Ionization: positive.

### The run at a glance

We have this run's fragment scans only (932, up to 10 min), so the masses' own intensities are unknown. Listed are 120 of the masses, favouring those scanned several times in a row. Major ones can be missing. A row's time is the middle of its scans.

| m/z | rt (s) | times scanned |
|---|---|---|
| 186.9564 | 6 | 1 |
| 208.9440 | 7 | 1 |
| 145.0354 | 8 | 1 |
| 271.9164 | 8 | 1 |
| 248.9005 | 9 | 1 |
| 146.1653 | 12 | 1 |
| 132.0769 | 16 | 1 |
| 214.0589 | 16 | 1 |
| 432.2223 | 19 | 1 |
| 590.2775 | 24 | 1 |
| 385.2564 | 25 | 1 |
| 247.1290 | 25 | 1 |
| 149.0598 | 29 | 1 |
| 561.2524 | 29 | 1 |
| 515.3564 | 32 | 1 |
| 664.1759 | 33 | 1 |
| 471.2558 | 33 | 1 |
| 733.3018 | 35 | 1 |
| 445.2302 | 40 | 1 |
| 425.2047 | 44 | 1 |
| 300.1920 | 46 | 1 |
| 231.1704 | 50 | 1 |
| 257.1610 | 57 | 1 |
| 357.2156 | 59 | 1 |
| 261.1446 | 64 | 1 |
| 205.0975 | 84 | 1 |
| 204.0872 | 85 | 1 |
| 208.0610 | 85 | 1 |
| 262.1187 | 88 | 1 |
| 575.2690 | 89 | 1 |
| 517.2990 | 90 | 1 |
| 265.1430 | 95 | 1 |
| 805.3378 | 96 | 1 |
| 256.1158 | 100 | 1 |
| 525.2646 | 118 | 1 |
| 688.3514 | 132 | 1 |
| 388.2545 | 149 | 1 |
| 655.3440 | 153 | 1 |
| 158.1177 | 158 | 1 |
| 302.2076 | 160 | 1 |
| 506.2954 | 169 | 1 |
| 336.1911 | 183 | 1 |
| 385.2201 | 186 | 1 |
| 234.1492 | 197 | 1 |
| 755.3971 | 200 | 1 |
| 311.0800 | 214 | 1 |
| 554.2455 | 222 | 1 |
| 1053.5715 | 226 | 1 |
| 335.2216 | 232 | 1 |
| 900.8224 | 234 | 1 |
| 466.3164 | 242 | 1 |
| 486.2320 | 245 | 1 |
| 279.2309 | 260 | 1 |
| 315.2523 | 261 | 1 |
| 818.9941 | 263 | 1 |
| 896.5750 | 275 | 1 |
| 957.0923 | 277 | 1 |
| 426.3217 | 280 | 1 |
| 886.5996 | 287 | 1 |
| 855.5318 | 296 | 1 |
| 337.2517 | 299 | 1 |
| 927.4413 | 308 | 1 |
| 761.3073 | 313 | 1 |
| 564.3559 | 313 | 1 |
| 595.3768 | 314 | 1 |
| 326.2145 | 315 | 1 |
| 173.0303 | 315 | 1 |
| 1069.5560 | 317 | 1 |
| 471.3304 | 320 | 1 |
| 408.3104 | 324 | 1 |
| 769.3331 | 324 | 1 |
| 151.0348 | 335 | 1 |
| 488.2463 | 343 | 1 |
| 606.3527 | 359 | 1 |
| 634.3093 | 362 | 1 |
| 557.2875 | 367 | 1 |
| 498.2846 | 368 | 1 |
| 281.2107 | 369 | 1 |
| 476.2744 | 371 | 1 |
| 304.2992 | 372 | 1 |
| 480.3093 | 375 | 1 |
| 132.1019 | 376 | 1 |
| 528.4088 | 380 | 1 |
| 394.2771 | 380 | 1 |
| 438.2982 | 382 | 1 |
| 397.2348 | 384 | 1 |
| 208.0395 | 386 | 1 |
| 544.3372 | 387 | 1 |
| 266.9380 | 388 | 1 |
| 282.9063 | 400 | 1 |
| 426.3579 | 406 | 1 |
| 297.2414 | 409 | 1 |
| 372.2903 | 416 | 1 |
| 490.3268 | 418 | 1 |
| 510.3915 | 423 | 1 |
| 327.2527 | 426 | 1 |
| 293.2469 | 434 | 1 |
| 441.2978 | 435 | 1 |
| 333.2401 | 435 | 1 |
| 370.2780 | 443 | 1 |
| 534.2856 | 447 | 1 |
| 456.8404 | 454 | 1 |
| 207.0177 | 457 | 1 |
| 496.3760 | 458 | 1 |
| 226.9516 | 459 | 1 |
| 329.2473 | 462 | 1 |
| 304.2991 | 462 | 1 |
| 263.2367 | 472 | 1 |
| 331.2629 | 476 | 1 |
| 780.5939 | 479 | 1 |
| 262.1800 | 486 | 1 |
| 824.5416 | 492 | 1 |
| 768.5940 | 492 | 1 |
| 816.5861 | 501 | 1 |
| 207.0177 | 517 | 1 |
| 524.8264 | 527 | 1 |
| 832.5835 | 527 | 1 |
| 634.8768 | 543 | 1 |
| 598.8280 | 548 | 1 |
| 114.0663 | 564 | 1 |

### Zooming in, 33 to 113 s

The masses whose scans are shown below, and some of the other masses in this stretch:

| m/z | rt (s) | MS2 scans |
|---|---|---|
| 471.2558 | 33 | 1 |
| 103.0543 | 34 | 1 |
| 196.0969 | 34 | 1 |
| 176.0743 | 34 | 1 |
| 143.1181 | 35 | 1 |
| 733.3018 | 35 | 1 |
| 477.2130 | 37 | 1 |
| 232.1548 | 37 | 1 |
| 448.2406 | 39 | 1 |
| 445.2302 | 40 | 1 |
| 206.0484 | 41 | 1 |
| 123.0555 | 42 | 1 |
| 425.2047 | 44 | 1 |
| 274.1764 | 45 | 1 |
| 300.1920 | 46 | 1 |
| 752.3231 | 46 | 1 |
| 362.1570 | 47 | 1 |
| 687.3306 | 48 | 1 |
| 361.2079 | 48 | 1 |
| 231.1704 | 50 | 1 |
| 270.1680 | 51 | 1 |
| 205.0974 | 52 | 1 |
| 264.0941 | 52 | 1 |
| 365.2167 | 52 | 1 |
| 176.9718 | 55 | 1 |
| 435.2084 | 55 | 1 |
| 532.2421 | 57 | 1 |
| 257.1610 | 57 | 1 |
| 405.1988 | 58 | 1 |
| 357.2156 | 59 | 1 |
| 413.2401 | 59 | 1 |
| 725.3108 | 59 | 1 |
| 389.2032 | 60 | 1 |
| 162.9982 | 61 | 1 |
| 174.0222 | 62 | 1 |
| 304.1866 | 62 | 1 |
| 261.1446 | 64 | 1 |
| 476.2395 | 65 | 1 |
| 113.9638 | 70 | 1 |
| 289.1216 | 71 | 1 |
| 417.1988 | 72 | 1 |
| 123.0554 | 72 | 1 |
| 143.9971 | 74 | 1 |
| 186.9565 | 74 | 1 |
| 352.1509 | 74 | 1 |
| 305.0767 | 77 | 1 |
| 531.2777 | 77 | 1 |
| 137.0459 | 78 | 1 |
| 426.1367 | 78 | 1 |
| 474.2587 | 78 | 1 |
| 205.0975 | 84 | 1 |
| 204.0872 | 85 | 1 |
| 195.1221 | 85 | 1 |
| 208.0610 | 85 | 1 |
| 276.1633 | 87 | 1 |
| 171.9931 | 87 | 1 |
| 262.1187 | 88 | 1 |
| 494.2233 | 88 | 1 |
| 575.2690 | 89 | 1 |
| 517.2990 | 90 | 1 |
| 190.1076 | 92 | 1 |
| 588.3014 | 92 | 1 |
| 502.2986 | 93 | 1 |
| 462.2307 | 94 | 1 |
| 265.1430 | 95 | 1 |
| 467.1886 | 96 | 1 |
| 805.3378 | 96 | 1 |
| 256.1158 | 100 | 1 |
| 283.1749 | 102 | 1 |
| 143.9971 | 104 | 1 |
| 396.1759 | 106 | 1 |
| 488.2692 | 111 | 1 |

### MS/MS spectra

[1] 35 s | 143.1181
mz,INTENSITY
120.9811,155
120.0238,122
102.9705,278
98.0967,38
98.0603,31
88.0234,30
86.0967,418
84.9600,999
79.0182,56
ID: Ion formula probably C7H15N2O+. This scan alone may not settle the call. Some main peaks are unassigned, so the spectrum may be mixed.

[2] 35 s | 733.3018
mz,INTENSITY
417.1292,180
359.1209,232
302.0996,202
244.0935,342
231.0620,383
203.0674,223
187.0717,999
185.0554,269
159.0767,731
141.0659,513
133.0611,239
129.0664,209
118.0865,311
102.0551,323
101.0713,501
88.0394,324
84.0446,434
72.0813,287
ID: Small ions: 159.0767 C6H11N2O3+, 141.0659 C6H9N2O2+, 129.0664 C5H9N2O2+, 118.0865 C5H12NO2+, 102.0551 C4H8NO2+, 101.0713 C4H9N2O+, 88.0394 C3H6NO2+, 84.0446 C4H6NO+, 72.0813 C4H10N+.

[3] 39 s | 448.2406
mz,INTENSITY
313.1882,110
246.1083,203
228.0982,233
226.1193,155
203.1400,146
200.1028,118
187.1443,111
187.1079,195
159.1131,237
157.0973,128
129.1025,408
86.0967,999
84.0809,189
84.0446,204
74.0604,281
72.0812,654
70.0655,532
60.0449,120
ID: Small ions: 159.1131 C7H15N2O2+, 157.0973 C7H13N2O2+, 129.1025 C6H13N2O+, 86.0967 C5H12N+, 84.0809 C5H10N+, 84.0446 C4H6NO+, 74.0604 C3H8NO+, 72.0812 C4H10N+, 70.0655 C4H8N+, 60.0449 C2H6NO+. Tentative formulas, best first: C18H34N5O8+ 0.49.

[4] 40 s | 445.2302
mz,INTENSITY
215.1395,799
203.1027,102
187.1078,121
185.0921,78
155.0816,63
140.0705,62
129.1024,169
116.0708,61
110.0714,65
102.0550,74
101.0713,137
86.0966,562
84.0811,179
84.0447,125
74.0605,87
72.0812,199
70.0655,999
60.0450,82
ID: Likely formula C19H32N4O8 ([M+H]+, ion C19H33N4O8+). This scan alone may not settle the call.
Structure candidates for C19H32N4O8 [M+H]+, most likely first: CC(C)C(NC(=O)C1CCCN1C(=O)C(CCC(=O)O)NC(=O)C(N)C(C)O)C(=O)O (in silico) (0.12) | not listed (0.88)
Peaks: 60.0450 = C2H6NO+ | 70.0655 = C4H8N+ | 72.0812 = C4H10N+ | 74.0605 = C3H8NO+ | 84.0447 = C4H6NO+ | 84.0811 = C5H10N+ | 86.0966 = C5H12N+ | 101.0713 = C4H9N2O+ | 102.0550 = C4H8NO2+ | 110.0714 = C5H8N3+ | 116.0708 = C5H10NO2+ | 129.1024 = C6H13N2O+ | 140.0705 = C7H10NO2+ | 155.0816 = C7H11N2O2+ | 185.0921 = C8H13N2O3+ | 187.1078 = C8H15N2O3+ | 203.1027 = C8H15N2O4+ | 215.1395 = C10H19N2O3+

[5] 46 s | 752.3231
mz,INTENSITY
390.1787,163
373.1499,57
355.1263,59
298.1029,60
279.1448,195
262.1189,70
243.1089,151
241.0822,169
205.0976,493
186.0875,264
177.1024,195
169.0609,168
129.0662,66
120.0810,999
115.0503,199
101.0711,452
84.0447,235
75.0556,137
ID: Ion formula probably C31H46N9O13+.
Peaks: 75.0556 = C2H7N2O+ | 84.0447 = C4H6NO+ | 101.0711 = C4H9N2O+ | 115.0503 = C4H7N2O2+ | 120.0810 = C8H10N+ | 129.0662 = C5H9N2O2+ | 169.0609 = C7H9N2O3+ | 177.1024 = C10H13N2O+ | 186.0875 = C7H12N3O3+ | 205.0976 = C11H13N2O2+ | 241.0822 = C10H13N2O5+ | 243.1089 = C9H15N4O4+ | 262.1189 = C13H16N3O3+ | 298.1029 = C12H16N3O6+

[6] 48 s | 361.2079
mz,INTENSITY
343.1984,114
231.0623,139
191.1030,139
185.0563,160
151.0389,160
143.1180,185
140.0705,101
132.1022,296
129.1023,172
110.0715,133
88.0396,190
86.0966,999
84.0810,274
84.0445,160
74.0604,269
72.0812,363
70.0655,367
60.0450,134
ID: Tentatively Gln-Thr-Leu, CC(C)CC(NC(=O)C(NC(=O)C(N)CCC(N)=O)C(C)O)C(=O)O or a related isomer (C15H28N4O6, [M+H]+).
Structure candidates for C15H28N4O6 [M+H]+, most likely first: Gln-Thr-Leu, CC(C)CC(NC(=O)C(NC(=O)C(N)CCC(N)=O)C(C)O)C(=O)O (0.30) | Gln-Thr-Ile, CCC(C)C(NC(=O)C(NC(=O)C(N)CCC(N)=O)C(C)O)C(=O)O (0.11) | not listed (0.59)
Peaks: 60.0450 = C2H6NO+ | 70.0655 = C4H8N+ | 72.0812 = C4H10N+ | 74.0604 = C3H8NO+ | 84.0445 = C4H6NO+ | 84.0810 = C5H10N+ | 86.0966 = C5H12N+ | 88.0396 = C3H6NO2+ | 110.0715 = C5H8N3+ | 129.1023 = C6H13N2O+ | 132.1022 = C6H14NO2+ | 140.0705 = C7H10NO2+ | 143.1180 = C7H15N2O+ | 151.0389 = C8H7O3+ | 185.0563 = C7H9N2O4+ | 191.1030 = C7H15N2O4+ | 231.0623 = C8H11N2O6+ | 343.1984 = C15H27N4O5+ (H2O lost)

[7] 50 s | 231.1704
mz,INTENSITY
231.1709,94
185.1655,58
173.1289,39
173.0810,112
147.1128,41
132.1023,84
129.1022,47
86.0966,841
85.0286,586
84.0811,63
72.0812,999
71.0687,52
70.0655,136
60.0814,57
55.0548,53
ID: [M+H]+ of C11H22N2O3. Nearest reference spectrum ValylIsoleucine, N(C(=O)C(N)C(C)C)C(C(=O)O)C(C)CC; the fit is partial, so an isomer is as likely. (Carboxylic acids and derivatives).
Peaks: 55.0548 = C4H7+ | 70.0655 = C4H8N+ | 72.0812 = C4H10N+ | 84.0811 = C5H10N+ | 86.0966 = C5H12N+ | 129.1022 = C6H13N2O+ | 132.1023 = C6H14NO2+ (C5H9NO lost) | 185.1655 = C10H21N2O+ (CH2O2 lost) | 231.1709 = C11H23N2O3+ precursor

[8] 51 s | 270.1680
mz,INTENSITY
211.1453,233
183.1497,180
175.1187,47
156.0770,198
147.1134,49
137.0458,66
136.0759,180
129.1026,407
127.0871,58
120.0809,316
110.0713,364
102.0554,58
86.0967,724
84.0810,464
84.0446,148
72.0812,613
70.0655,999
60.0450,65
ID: Small ions: 137.0458 C5H5N4O+, 110.0713 C5H8N3+, 102.0554 C4H8NO2+, 86.0967 C5H12N+, 84.0810 C5H10N+, 72.0812 C4H10N+, 70.0655 C4H8N+, 60.0450 C2H6NO+.

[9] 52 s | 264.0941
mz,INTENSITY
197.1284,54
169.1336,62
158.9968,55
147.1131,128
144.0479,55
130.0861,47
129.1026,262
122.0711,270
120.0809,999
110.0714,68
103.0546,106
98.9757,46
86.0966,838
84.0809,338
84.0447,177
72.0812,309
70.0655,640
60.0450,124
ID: Small ions: 129.1026 C6H13N2O+, 122.0711 C6H8N3+, 110.0714 C5H8N3+, 86.0966 C5H12N+, 84.0809 C5H10N+, 84.0447 C4H6NO+, 72.0812 C4H10N+, 70.0655 C4H8N+, 60.0450 C2H6NO+.

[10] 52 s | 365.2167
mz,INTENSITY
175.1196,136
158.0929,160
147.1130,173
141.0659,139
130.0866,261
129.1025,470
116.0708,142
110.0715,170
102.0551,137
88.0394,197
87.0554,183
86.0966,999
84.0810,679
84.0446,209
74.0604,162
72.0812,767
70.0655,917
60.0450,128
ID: Small ions: 147.1130 C6H15N2O2+, 141.0659 C6H9N2O2+, 130.0866 C6H12NO2+, 129.1025 C6H13N2O+, 116.0708 C5H10NO2+, 110.0715 C5H8N3+, 102.0551 C4H8NO2+, 88.0394 C3H6NO2+, 87.0554 C3H7N2O+, 86.0966 C5H12N+, 84.0810 C5H10N+, 84.0446 C4H6NO+, 74.0604 C3H8NO+, 72.0812 C4H10N+, 70.0655 C4H8N+, 60.0450 C2H6NO+.

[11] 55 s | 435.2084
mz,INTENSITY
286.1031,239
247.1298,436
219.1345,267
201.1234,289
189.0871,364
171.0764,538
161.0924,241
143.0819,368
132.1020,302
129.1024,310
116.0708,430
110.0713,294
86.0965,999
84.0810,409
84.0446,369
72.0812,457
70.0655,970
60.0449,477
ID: Likely formula C17H30N4O9 ([M+H]+, ion C17H31N4O9+). Class: Polypeptides.
Peaks: 60.0449 = C2H6NO+ | 70.0655 = C4H8N+ | 72.0812 = C4H10N+ | 84.0446 = C4H6NO+ | 84.0810 = C5H10N+ | 86.0965 = C5H12N+ | 110.0713 = C5H8N3+ | 116.0708 = C5H10NO2+ | 129.1024 = C6H13N2O+ | 132.1020 = C6H14NO2+ | 143.0819 = C6H11N2O2+ | 161.0924 = C6H13N2O3+ | 171.0764 = C7H11N2O3+ | 189.0871 = C7H13N2O4+ | 201.1234 = C9H17N2O3+ | 219.1345 = C9H19N2O4+ | 247.1298 = C10H19N2O5+ | 286.1031 = C11H16N3O6+

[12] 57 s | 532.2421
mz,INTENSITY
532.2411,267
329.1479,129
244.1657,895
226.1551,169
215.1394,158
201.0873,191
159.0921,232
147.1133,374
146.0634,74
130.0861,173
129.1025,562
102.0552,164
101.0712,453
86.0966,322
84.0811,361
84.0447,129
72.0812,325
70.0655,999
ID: Small ions: 159.0921 C10H11N2+, 147.1133 C6H15N2O2+, 129.1025 C6H13N2O+, 102.0552 C4H8NO2+, 101.0712 C4H9N2O+, 86.0966 C5H12N+, 84.0811 C5H10N+, 84.0447 C4H6NO+, 72.0812 C4H10N+, 70.0655 C4H8N+.

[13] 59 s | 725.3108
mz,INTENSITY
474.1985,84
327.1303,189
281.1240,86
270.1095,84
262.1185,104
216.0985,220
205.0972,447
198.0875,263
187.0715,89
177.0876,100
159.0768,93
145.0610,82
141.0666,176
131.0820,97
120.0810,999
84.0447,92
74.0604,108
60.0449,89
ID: Small ions: 159.0768 C6H11N2O3+, 145.0610 C5H9N2O3+, 131.0820 C5H11N2O2+, 120.0810 C8H10N+, 84.0447 C4H6NO+, 74.0604 C3H8NO+, 60.0449 C2H6NO+.

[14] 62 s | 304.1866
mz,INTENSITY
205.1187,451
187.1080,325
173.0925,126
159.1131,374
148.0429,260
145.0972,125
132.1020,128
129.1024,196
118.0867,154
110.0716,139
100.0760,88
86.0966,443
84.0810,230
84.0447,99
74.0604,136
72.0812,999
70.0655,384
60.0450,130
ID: Likely formula C13H25N3O5 ([M+H]+, ion C13H26N3O5+). This scan alone may not settle the call.
Peaks: 60.0450 = C2H6NO+ | 70.0655 = C4H8N+ | 72.0812 = C4H10N+ | 74.0604 = C3H8NO+ | 84.0447 = C4H6NO+ | 84.0810 = C5H10N+ | 86.0966 = C5H12N+ | 100.0760 = C5H10NO+ | 110.0716 = C5H8N3+ | 118.0867 = C5H12NO2+ | 129.1024 = C6H13N2O+ | 132.1020 = C6H14NO2+ | 145.0972 = C6H13N2O2+ | 159.1131 = C7H15N2O2+ | 173.0925 = C7H13N2O3+ | 187.1080 = C8H15N2O3+ | 205.1187 = C8H17N2O4+ (C5H9NO lost)

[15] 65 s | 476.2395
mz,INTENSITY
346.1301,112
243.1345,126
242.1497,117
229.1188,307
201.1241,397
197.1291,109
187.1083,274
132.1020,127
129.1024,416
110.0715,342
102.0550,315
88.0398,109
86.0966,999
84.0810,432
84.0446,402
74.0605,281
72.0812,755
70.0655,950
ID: Small ions: 132.1020 C6H14NO2+, 129.1024 C6H13N2O+, 110.0715 C5H8N3+, 102.0550 C4H8NO2+, 88.0398 C3H6NO2+, 86.0966 C5H12N+, 84.0810 C5H10N+, 84.0446 C4H6NO+, 74.0605 C3H8NO+, 72.0812 C4H10N+, 70.0655 C4H8N+. Tentative formulas, best first: C24H34N3O7+ 0.40.

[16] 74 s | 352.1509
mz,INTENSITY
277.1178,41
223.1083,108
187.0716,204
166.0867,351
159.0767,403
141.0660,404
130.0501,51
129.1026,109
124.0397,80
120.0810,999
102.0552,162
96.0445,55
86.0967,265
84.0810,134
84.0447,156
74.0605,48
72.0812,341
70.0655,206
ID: Tentatively Ala-Asp-Phe, CC(N)C(=O)NC(CC(=O)O)C(=O)NC(Cc1ccccc1)C(=O)O or a related isomer (C16H21N3O6, [M+H]+).
Peaks: 70.0655 = C4H8N+ | 72.0812 = C4H10N+ | 74.0605 = C3H8NO+ | 84.0447 = C4H6NO+ | 84.0810 = C5H10N+ | 86.0967 = C5H12N+ | 96.0445 = C5H6NO+ | 102.0552 = C4H8NO2+ | 120.0810 = C8H10N+ | 124.0397 = C6H6NO2+ | 129.1026 = C6H13N2O+ | 130.0501 = C5H8NO3+ | 141.0660 = C6H9N2O2+ | 159.0767 = C6H11N2O3+ | 166.0867 = C9H12NO2+ | 187.0716 = C7H11N2O4+ | 223.1083 = C11H15N2O3+ | 277.1178 = C14H17N2O4+ (C2H5NO2 lost)

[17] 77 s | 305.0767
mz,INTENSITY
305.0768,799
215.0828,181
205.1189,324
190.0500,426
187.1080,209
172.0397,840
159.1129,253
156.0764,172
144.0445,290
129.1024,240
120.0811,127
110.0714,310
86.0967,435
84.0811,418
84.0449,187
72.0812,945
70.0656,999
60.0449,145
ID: Likely formula C14H12N2O6 ([M+H]+, ion C14H13N2O6+).

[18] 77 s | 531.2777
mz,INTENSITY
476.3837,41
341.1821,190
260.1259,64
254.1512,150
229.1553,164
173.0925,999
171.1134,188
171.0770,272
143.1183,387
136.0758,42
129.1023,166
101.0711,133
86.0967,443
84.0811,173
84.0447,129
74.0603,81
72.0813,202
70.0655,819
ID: Likely formula C22H38N6O9 ([M+H]+, ion C22H39N6O9+). This scan alone may not settle the call.
Peaks: 70.0655 = C4H8N+ | 72.0813 = C4H10N+ | 74.0603 = C3H8NO+ | 84.0447 = C4H6NO+ | 84.0811 = C5H10N+ | 86.0967 = C5H12N+ | 101.0711 = C4H9N2O+ | 129.1023 = C6H13N2O+ | 136.0758 = C8H10NO+ | 143.1183 = C7H15N2O+ | 171.0770 = C7H11N2O3+ | 171.1134 = C8H15N2O2+ | 173.0925 = C7H13N2O3+ | 229.1553 = C11H21N2O3+

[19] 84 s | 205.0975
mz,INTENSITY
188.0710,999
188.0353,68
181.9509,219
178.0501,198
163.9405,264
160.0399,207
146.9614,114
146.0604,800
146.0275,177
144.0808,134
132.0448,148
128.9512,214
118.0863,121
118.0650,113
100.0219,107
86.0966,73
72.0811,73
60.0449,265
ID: The ion is C11H13N2O2+. This scan alone may not settle the call.
Peaks: 60.0449 = C2H6NO+ | 118.0650 = C8H8N+ (C3H5NO2 lost) | 132.0448 = C8H6NO+ (C3H7NO lost) | 144.0808 = C10H10N+ (CH3NO2 lost) | 146.0604 = C9H8NO+ (C2H5NO lost) | 160.0399 = C9H6NO2+ (C2H7N lost) | 188.0710 = C11H10NO2+ (NH3 lost)

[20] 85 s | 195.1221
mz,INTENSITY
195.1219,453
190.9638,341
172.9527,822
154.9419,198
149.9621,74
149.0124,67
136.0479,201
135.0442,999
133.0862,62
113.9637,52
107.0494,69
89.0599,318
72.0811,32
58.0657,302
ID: Ion formula probably C8H19O5+. Possibly formed in the source. Some main peaks are unassigned, so the spectrum may be mixed.

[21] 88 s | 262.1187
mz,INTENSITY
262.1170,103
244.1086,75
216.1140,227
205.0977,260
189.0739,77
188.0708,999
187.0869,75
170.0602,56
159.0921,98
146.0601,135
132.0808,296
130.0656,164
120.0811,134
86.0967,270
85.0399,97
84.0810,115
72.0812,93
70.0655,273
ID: [M+H]+ of C13H15N3O3; probably Glycyl-tryptophan, NCC(=O)NC(Cc1c[nH]c2ccccc12)C(=O)O or a near isomer. Class: Carboxylic acids and derivatives.
Peaks: 70.0655 = C4H8N+ | 72.0812 = C4H10N+ | 84.0810 = C5H10N+ | 85.0399 = C3H5N2O+ | 86.0967 = C5H12N+ | 120.0811 = C8H10N+ | 130.0656 = C9H8N+ | 132.0808 = C9H10N+ | 146.0601 = C9H8NO+ | 159.0921 = C10H11N2+ | 170.0602 = C11H8NO+ (C2H8N2O2 lost) | 187.0869 = C11H11N2O+ (C2H5NO2 lost) | 188.0708 = C11H10NO2+ (C2H6N2O lost) | 205.0977 = C11H13N2O2+ (C2H3NO lost) | 216.1140 = C12H14N3O+ (CH2O2 lost) | 244.1086 = C13H14N3O2+ (H2O lost) | 262.1170 = C13H16N3O3+ precursor

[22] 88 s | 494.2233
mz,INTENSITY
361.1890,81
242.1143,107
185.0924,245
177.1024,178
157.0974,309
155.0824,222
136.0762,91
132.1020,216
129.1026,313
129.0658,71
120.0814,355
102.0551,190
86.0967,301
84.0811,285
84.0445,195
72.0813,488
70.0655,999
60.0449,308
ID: Small ions: 157.0974 C7H13N2O2+, 136.0762 C8H10NO+, 132.1020 C6H14NO2+, 129.1026 C6H13N2O+, 129.0658 C5H9N2O2+, 120.0814 C8H10N+, 102.0551 C4H8NO2+, 86.0967 C5H12N+, 84.0811 C5H10N+, 84.0445 C4H6NO+, 72.0813 C4H10N+, 70.0655 C4H8N+, 60.0449 C2H6NO+.

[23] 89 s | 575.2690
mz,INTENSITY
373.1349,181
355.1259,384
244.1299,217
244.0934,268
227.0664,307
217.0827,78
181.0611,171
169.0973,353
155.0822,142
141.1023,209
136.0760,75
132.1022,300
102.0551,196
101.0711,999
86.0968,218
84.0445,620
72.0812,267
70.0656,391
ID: Likely formula C23H38N6O11 ([M+H]+, ion C23H39N6O11+).
Peaks: 70.0656 = C4H8N+ | 72.0812 = C4H10N+ | 84.0445 = C4H6NO+ | 86.0968 = C5H12N+ | 101.0711 = C4H9N2O+ | 102.0551 = C4H8NO2+ | 132.1022 = C6H14NO2+ | 136.0760 = C8H10NO+ | 141.1023 = C7H13N2O+ | 155.0822 = C7H11N2O2+ | 169.0973 = C8H13N2O2+ | 181.0611 = C8H9N2O3+ | 227.0664 = C9H11N2O5+ | 244.0934 = C9H14N3O5+ | 244.1299 = C10H18N3O4+ | 355.1259 = C14H19N4O7+ | 373.1349 = C14H21N4O8+

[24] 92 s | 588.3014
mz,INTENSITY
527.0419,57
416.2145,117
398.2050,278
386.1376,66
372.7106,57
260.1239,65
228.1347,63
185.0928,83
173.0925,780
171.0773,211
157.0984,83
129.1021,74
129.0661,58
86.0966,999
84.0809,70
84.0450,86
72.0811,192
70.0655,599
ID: Small ions: 173.0925 C7H13N2O3+, 129.0661 C5H9N2O2+, 86.0966 C5H12N+, 84.0809 C5H10N+, 84.0450 C4H6NO+, 72.0811 C4H10N+, 70.0655 C4H8N+.

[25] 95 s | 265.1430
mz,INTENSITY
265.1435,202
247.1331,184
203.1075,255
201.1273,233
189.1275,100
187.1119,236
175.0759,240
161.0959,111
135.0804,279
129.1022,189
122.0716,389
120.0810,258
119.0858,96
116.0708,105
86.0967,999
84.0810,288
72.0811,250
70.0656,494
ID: Precursor loses H2O to 247.1331, CH2O2 + H2O to 201.1273. Small ions: 135.0804 C9H11O+, 122.0716 C6H8N3+, 120.0810 C8H10N+, 119.0858 C9H11+, 116.0708 C5H10NO2+, 86.0967 C5H12N+, 84.0810 C5H10N+, 72.0811 C4H10N+, 70.0656 C4H8N+.

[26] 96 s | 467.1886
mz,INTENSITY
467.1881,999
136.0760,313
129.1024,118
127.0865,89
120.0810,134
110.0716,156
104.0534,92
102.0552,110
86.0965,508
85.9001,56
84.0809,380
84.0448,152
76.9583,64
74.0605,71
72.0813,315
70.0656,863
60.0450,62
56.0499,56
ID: Small ions: 136.0760 C8H10NO+, 129.1024 C6H13N2O+, 120.0810 C8H10N+, 110.0716 C5H8N3+, 102.0552 C4H8NO2+, 86.0965 C5H12N+, 84.0809 C5H10N+, 84.0448 C4H6NO+, 74.0605 C3H8NO+, 72.0813 C4H10N+, 70.0656 C4H8N+, 60.0450 C2H6NO+, 56.0499 C3H6N+. Tentative formulas, best first: C19H27N6O8+ 0.22; C18H31N2O12+ 0.09.

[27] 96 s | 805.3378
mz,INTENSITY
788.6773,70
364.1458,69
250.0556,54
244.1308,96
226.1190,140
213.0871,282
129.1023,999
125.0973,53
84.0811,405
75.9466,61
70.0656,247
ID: Likely formula C32H52N8O14S ([M+H]+, ion C32H53N8O14S+).
Structure candidates for C32H52N8O14S [M+H]+, most likely first: CSCCC(NC(=O)C(CC(=O)O)NC(=O)C1CCCN1C(=O)C(CCC(=O)O)NC(=O)C(CCCCN)NC(=O)C(N)CC(=O)O)C(=O)NC(C)C(=O)O (in silico) (0.07) | CSCCC(NC(=O)C(CC(=O)O)NC(=O)C1CCCN1C(=O)C(CCCCN)NC(=O)C(CC(=O)O)NC(=O)C(CO)NC(C)=O)C(=O)NC(C)C(=O)O (0.06) | not listed (0.87)
Peaks: 70.0656 = C4H8N+ | 84.0811 = C5H10N+ | 129.1023 = C6H13N2O+ | 226.1190 = C10H16N3O3+ | 244.1308 = C11H14N7+

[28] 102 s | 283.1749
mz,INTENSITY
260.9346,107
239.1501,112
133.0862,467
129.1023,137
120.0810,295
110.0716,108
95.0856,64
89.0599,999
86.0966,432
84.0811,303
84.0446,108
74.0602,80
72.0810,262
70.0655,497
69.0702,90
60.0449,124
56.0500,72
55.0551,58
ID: Small ions: 133.0862 C6H13O3+, 129.1023 C6H13N2O+, 120.0810 C8H10N+, 110.0716 C5H8N3+, 89.0599 C4H9O2+, 86.0966 C5H12N+, 84.0811 C5H10N+, 84.0446 C4H6NO+, 74.0602 C3H8NO+, 72.0810 C4H10N+, 70.0655 C4H8N+, 69.0702 C5H9+, 60.0449 C2H6NO+, 56.0500 C3H6N+.

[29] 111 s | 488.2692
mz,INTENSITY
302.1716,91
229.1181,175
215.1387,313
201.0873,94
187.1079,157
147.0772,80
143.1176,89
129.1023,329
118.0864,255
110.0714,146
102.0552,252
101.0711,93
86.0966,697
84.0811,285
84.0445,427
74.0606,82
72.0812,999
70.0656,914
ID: Ion formula probably C21H38N5O8+. This scan alone may not settle the call.
Peaks: 70.0656 = C4H8N+ | 72.0812 = C4H10N+ | 74.0606 = C3H8NO+ | 84.0445 = C4H6NO+ | 84.0811 = C5H10N+ | 86.0966 = C5H12N+ | 101.0711 = C4H9N2O+ | 102.0552 = C4H8NO2+ | 110.0714 = C5H8N3+ | 118.0864 = C5H12NO2+ | 129.1023 = C6H13N2O+ | 143.1176 = C7H15N2O+ | 147.0772 = C5H11N2O3+ | 187.1079 = C8H15N2O3+ | 201.0873 = C8H13N2O4+ | 215.1387 = C10H19N2O3+ | 229.1181 = C10H17N2O4+ | 302.1716 = C13H24N3O5+

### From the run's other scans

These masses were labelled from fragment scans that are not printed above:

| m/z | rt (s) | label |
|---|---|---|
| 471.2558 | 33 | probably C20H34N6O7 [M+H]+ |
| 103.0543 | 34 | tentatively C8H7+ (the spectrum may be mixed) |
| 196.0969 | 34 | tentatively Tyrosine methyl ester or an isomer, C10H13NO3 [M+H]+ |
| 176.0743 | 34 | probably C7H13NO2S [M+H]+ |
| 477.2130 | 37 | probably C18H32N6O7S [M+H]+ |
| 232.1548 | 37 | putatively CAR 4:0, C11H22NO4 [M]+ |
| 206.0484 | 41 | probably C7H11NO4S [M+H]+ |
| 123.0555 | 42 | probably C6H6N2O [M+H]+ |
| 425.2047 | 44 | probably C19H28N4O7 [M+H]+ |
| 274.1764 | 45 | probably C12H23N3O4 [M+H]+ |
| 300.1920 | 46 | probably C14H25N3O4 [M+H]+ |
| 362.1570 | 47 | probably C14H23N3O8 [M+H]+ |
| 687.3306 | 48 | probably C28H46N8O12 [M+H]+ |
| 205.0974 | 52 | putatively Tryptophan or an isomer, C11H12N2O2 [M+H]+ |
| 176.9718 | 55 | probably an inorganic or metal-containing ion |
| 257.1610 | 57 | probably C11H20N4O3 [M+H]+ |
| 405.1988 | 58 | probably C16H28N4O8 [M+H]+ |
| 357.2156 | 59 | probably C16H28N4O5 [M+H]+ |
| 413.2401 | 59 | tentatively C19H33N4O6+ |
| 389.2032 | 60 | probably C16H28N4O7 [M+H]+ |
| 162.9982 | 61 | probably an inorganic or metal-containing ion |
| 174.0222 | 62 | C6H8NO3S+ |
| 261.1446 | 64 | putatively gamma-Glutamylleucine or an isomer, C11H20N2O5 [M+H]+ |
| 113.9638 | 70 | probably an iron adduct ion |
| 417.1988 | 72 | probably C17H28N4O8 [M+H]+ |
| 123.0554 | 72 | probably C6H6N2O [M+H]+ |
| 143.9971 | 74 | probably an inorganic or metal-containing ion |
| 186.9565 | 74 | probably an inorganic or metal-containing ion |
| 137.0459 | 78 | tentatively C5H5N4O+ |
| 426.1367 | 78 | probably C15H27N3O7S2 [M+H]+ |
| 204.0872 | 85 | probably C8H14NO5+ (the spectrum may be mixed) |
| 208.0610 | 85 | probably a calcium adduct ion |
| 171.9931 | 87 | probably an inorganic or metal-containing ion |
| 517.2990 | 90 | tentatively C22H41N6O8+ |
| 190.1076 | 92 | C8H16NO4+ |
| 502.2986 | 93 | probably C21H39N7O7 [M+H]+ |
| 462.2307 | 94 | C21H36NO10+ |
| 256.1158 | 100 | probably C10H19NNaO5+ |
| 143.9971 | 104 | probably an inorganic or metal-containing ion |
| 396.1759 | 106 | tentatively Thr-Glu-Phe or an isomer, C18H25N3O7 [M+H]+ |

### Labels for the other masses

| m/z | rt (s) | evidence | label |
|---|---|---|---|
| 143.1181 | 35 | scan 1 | tentatively C7H15N2O+ (the spectrum may be mixed) |
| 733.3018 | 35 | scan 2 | unknown |
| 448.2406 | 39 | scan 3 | unknown |
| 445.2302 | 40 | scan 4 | probably C19H32N4O8 [M+H]+ |
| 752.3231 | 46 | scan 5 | tentatively C31H46N9O13+ |
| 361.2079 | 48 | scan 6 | tentatively Gln-Thr-Leu or an isomer, C15H28N4O6 [M+H]+ |
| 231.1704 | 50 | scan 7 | tentatively ValylIsoleucine or an isomer, C11H22N2O3 [M+H]+ |
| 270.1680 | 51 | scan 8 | unknown |
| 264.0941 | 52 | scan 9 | unknown |
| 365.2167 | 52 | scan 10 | unknown |
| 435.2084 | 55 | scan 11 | probably C17H30N4O9 [M+H]+ |
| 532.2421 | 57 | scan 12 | unknown |
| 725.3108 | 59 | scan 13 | unknown |
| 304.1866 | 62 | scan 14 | probably C13H25N3O5 [M+H]+ |
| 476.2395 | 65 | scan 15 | unknown |
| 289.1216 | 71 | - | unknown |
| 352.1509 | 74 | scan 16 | tentatively Ala-Asp-Phe or an isomer, C16H21N3O6 [M+H]+ |
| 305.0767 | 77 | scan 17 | probably C14H12N2O6 [M+H]+ |
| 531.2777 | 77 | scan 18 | probably C22H38N6O9 [M+H]+ |
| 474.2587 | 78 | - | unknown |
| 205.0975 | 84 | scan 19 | probably C11H13N2O2+ |
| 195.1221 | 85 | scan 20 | tentatively C8H19O5+ (the spectrum may be mixed) |
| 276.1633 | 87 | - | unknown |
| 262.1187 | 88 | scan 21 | likely Glycyl-tryptophan or an isomer, C13H15N3O3 [M+H]+ |
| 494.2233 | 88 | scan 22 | unknown |
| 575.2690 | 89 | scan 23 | probably C23H38N6O11 [M+H]+ |
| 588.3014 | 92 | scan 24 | unknown |
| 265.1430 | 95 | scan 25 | unknown |
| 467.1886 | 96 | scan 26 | unknown |
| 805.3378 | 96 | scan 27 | probably C32H52N8O14S [M+H]+ |
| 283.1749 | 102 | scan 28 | unknown |
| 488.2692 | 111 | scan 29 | tentatively C21H38N5O8+ |